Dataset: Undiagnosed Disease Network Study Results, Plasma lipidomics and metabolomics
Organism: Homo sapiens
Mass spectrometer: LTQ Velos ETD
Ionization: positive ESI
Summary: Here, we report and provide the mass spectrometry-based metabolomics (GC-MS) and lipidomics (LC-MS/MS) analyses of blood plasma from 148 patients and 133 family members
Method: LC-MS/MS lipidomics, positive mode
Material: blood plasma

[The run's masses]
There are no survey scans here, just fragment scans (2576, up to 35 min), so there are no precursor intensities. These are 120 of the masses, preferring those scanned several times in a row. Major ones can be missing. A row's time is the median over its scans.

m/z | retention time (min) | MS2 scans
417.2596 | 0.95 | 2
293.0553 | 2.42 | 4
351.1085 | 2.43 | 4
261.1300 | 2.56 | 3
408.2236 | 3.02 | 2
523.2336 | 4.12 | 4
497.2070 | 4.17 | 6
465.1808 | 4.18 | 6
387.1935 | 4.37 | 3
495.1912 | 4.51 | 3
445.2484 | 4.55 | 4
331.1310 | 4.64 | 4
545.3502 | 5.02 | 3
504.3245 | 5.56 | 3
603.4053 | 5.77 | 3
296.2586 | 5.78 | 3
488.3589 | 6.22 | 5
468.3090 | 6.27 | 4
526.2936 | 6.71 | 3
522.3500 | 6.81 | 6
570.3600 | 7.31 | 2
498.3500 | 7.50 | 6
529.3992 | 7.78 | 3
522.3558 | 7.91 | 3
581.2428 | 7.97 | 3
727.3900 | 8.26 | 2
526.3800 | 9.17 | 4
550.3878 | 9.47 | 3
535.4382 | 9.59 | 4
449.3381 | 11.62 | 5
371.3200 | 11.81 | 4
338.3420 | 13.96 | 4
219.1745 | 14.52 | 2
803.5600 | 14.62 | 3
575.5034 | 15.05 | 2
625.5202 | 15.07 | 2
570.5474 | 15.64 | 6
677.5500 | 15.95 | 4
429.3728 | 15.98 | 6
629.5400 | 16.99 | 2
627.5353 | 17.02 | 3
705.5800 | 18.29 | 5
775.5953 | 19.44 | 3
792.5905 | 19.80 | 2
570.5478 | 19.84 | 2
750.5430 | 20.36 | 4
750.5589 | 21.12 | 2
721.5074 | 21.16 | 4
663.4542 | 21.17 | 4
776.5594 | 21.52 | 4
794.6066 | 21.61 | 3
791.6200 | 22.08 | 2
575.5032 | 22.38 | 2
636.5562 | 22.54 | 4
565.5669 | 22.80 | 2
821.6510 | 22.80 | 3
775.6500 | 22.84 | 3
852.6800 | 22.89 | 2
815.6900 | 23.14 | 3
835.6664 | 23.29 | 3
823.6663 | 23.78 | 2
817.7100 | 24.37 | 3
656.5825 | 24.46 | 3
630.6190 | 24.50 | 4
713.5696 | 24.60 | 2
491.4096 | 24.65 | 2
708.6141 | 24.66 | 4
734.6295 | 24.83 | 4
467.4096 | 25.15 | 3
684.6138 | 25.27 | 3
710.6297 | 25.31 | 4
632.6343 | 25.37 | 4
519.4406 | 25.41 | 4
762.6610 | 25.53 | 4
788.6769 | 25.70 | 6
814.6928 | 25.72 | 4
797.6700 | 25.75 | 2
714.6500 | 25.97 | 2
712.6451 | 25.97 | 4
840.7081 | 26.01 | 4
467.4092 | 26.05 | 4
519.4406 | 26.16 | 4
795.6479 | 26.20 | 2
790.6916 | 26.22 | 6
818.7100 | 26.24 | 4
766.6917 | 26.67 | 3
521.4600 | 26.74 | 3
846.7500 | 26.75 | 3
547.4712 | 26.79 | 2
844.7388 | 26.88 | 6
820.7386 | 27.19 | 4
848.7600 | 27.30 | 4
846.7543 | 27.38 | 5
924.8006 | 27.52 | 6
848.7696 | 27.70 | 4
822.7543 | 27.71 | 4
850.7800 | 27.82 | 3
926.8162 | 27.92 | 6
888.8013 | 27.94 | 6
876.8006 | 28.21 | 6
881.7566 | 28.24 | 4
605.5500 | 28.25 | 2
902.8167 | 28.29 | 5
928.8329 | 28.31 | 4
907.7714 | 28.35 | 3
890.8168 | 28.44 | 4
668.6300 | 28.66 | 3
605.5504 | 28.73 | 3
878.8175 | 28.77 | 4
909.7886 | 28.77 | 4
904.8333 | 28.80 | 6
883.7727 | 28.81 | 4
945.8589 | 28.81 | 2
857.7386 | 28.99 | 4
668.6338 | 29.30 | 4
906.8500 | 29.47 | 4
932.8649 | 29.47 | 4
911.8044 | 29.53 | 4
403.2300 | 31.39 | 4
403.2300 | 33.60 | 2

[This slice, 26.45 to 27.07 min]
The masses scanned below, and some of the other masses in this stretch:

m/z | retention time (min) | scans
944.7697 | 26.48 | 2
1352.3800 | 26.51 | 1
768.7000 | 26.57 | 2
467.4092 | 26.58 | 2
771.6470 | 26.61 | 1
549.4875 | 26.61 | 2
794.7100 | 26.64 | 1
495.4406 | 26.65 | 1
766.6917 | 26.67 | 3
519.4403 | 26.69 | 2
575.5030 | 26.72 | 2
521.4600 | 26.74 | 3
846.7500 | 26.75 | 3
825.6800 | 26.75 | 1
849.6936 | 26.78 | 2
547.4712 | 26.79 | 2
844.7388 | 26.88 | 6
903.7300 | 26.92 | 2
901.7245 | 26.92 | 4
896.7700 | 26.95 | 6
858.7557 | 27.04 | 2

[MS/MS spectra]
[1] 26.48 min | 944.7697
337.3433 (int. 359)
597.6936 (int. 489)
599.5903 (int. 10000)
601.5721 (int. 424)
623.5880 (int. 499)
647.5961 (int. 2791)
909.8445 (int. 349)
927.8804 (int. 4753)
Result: Ion formula probably C61H102NO6+. A better scan would help confirm this.

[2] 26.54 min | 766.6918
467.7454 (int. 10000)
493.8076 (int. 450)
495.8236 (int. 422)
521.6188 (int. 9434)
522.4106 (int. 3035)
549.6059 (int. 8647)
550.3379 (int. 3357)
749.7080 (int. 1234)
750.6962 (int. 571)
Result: The ion is C47H92NO6+. A better scan would help confirm this.

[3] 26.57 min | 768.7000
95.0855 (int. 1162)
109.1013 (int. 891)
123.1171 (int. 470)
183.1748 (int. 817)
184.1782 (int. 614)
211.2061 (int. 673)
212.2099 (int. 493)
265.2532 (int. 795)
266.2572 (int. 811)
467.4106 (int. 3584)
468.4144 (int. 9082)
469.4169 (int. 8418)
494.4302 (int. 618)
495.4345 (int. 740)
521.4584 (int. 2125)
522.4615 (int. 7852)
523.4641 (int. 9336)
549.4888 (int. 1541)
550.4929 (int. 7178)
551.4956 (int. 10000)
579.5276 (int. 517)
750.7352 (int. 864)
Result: Ion formula probably C47H92NO6+. The selected precursor is its M+2 isotope peak.

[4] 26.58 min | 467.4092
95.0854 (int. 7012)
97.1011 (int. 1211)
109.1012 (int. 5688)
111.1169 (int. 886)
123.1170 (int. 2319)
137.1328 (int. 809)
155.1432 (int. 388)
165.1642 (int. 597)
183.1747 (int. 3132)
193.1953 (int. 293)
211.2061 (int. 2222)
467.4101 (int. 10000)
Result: Ion formula probably C29H55O4+. (p = 0.66).
Fragment ions: m/z 95.0854 C7H11+; m/z 97.1011 C7H13+; m/z 109.1012 C8H13+; m/z 111.1169 C8H15+; m/z 123.1170 C9H15+; m/z 137.1328 C10H17+; m/z 155.1432 C10H19O+; m/z 165.1642 C12H21+; m/z 183.1747 C12H23O+; m/z 193.1953 C14H25+; m/z 211.2061 C14H27O+; m/z 467.4101 C29H55O4+ precursor

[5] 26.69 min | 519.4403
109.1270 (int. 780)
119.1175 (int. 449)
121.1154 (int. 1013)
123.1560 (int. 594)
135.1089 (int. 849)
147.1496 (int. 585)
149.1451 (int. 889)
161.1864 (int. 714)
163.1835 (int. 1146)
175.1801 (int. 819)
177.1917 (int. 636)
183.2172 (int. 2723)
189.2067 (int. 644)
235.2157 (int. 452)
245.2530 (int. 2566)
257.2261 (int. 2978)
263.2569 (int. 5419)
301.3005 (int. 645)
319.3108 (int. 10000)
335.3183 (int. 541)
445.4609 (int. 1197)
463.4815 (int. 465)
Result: The ion is C33H59O4+. A better scan would help confirm this.

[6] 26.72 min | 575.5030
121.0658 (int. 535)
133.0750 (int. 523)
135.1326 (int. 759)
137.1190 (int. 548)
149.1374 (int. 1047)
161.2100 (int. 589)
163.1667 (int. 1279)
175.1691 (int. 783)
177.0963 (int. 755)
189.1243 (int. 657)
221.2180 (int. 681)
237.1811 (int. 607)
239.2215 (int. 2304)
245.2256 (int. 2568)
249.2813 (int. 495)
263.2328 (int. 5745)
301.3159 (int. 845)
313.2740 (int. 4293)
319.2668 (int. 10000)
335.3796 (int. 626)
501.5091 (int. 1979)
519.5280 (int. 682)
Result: Ion formula probably C37H67O4+.

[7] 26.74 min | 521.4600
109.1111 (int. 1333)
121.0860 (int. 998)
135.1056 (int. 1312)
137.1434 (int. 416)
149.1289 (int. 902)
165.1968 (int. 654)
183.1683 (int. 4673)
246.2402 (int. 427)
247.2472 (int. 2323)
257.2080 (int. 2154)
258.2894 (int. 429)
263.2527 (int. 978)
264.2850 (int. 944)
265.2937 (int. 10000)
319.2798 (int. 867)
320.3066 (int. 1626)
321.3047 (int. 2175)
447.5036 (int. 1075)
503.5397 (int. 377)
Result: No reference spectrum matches. No confident formula. Low-mass fragments fit 149.1289 C6H17N2O2+, 121.0860 C5H13O3+.

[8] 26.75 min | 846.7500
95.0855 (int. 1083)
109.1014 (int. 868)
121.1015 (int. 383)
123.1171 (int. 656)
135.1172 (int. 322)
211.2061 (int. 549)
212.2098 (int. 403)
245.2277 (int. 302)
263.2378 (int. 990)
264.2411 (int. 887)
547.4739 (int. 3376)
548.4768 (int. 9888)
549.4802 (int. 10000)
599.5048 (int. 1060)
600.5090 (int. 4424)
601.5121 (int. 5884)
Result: Ion formula probably C53H98NO6+. The selected precursor is its M+2 isotope peak.

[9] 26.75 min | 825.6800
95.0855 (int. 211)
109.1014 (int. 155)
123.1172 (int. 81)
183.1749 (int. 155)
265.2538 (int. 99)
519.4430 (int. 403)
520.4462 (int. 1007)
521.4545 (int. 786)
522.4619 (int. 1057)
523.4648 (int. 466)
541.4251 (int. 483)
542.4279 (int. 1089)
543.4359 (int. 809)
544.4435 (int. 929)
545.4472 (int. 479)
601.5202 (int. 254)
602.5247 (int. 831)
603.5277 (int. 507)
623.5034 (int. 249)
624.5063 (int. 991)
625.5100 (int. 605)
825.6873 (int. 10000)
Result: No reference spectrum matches. No confident formula. Low-mass fragments fit 123.1172 C9H15+, 109.1014 C8H13+, 95.0855 C7H11+.

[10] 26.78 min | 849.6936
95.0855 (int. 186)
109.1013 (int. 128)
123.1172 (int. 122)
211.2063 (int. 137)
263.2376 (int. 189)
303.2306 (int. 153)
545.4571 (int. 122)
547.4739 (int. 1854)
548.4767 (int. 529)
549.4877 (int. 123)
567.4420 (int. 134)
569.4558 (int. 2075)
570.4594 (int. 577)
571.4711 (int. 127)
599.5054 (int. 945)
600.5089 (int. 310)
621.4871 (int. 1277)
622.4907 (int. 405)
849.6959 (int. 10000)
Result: Ion formula probably C53H94NaO6+.
Fragment ions: m/z 95.0855 C7H11+; m/z 109.1013 C8H13+; m/z 123.1172 C9H15+; m/z 211.2063 C14H27O+; m/z 263.2376 C18H31O+; m/z 303.2306 C18H32NaO2+; m/z 547.4739 C35H63O4+; m/z 567.4420 C37H59O4+; m/z 599.5054 C39H67O4+; m/z 621.4871 C39H66NaO4+; m/z 849.6959 C53H94NaO6+ precursor

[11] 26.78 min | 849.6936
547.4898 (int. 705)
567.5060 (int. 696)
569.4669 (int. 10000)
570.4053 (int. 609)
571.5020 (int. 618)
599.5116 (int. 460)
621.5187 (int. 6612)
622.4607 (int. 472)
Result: The ion is C53H94NaO6+. A better scan would help confirm this.

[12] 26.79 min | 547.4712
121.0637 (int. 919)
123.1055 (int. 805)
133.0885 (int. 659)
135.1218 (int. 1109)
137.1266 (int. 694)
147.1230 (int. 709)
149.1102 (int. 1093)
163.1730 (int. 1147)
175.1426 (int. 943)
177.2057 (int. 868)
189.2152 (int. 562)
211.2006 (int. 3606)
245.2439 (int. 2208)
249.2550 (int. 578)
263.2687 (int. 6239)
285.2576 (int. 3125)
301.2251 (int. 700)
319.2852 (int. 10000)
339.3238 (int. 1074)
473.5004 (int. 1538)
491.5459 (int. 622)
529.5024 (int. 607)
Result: The ion is C35H63O4+. A better scan would help confirm this.

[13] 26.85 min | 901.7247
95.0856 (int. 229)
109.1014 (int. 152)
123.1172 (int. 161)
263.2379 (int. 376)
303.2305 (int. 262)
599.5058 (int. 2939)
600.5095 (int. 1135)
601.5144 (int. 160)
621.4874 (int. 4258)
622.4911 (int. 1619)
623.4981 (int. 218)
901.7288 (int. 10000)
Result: Ion formula probably C57H98NaO6+.
Fragment ions: m/z 95.0856 C7H11+; m/z 263.2379 C18H31O+; m/z 303.2305 C18H32NaO2+; m/z 599.5058 C39H67O4+; m/z 901.7288 C57H98NaO6+ precursor

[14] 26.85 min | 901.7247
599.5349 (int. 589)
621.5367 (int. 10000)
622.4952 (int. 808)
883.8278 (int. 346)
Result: Ion formula probably C57H98NaO6+.

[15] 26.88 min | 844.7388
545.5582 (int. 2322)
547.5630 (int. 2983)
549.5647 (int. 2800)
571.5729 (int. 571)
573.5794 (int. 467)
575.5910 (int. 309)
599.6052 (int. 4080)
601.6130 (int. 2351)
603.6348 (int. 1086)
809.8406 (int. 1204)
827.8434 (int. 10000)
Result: Ion formula probably C53H98NO6+.

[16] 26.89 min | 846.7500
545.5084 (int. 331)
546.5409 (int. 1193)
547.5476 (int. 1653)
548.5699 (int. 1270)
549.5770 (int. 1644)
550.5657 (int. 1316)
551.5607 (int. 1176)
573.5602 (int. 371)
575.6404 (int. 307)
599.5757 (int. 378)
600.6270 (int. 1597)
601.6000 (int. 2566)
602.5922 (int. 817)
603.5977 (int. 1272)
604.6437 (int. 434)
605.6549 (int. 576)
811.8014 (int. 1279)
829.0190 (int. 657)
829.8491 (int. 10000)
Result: Ion formula probably C53H98NO6+. The selected precursor is its M+2 isotope peak.

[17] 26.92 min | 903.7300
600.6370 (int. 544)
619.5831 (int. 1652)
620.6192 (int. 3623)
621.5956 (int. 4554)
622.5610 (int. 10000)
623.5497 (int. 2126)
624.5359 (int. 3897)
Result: The ion is C57H98NaO6+. The selected precursor is its M+2 isotope peak.

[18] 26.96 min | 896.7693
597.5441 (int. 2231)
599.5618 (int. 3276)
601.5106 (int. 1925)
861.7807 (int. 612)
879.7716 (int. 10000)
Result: Ion formula probably C57H102NO6+. (p = 0.76).
Fragment ions: m/z 597.5441 C37H73O5+; m/z 599.5618 C37H75O5+; m/z 879.7716 C57H101NO5+•

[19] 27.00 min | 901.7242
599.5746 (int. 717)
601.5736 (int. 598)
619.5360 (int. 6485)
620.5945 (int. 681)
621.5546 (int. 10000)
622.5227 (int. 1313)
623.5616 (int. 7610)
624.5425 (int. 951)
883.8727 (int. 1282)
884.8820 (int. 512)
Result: The ion is C57H98NaO6+. A better scan would help confirm this.

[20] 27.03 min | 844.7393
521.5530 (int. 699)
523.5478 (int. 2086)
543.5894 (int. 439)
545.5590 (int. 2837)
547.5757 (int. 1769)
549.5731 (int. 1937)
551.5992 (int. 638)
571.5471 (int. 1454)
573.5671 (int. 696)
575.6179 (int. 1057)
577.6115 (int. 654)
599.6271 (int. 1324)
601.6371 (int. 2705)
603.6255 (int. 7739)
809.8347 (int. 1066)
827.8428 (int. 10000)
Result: Ion formula probably C53H98NO6+.

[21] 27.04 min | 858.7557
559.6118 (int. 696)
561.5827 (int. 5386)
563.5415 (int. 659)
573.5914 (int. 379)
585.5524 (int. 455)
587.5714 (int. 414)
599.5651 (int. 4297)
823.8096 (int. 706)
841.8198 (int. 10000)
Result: Ion formula probably C54H100NO6+. Some main peaks are unassigned, so the spectrum may be mixed.

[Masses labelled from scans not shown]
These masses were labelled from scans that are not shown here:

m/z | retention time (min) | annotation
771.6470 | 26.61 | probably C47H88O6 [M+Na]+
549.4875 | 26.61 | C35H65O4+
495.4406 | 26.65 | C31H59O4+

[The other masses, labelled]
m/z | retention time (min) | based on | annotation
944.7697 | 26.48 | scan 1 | tentatively C61H102NO6+
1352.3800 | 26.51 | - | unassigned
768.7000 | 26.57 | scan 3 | perhaps an isotope peak of C47H92NO6+
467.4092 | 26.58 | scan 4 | tentatively C29H55O4+
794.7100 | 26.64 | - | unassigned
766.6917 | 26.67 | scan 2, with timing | probably [M+NH4]+ of the molecule that gives 771.6470 (C47H88O6)
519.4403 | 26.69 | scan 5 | probably C33H59O4+
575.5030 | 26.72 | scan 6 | tentatively C37H67O4+
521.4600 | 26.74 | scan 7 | unassigned
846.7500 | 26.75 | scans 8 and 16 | perhaps an isotope peak of C53H98NO6+
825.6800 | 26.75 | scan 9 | unassigned
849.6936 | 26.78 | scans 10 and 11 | tentatively C53H94NaO6+
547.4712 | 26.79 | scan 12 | probably C35H63O4+
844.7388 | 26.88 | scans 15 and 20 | tentatively C53H98NO6+
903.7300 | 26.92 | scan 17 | perhaps an isotope peak of C57H98NaO6+
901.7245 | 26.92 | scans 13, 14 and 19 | tentatively C57H98NaO6+
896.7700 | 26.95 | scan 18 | tentatively C57H102NO6+
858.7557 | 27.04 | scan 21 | tentatively C54H100NO6+ (the spectrum may be mixed)

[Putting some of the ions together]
- At 26.61 min, 2 masses probably come from one molecule, C47H88O6: 771.6470 [M+Na]+ and 766.6917 [M+NH4]+.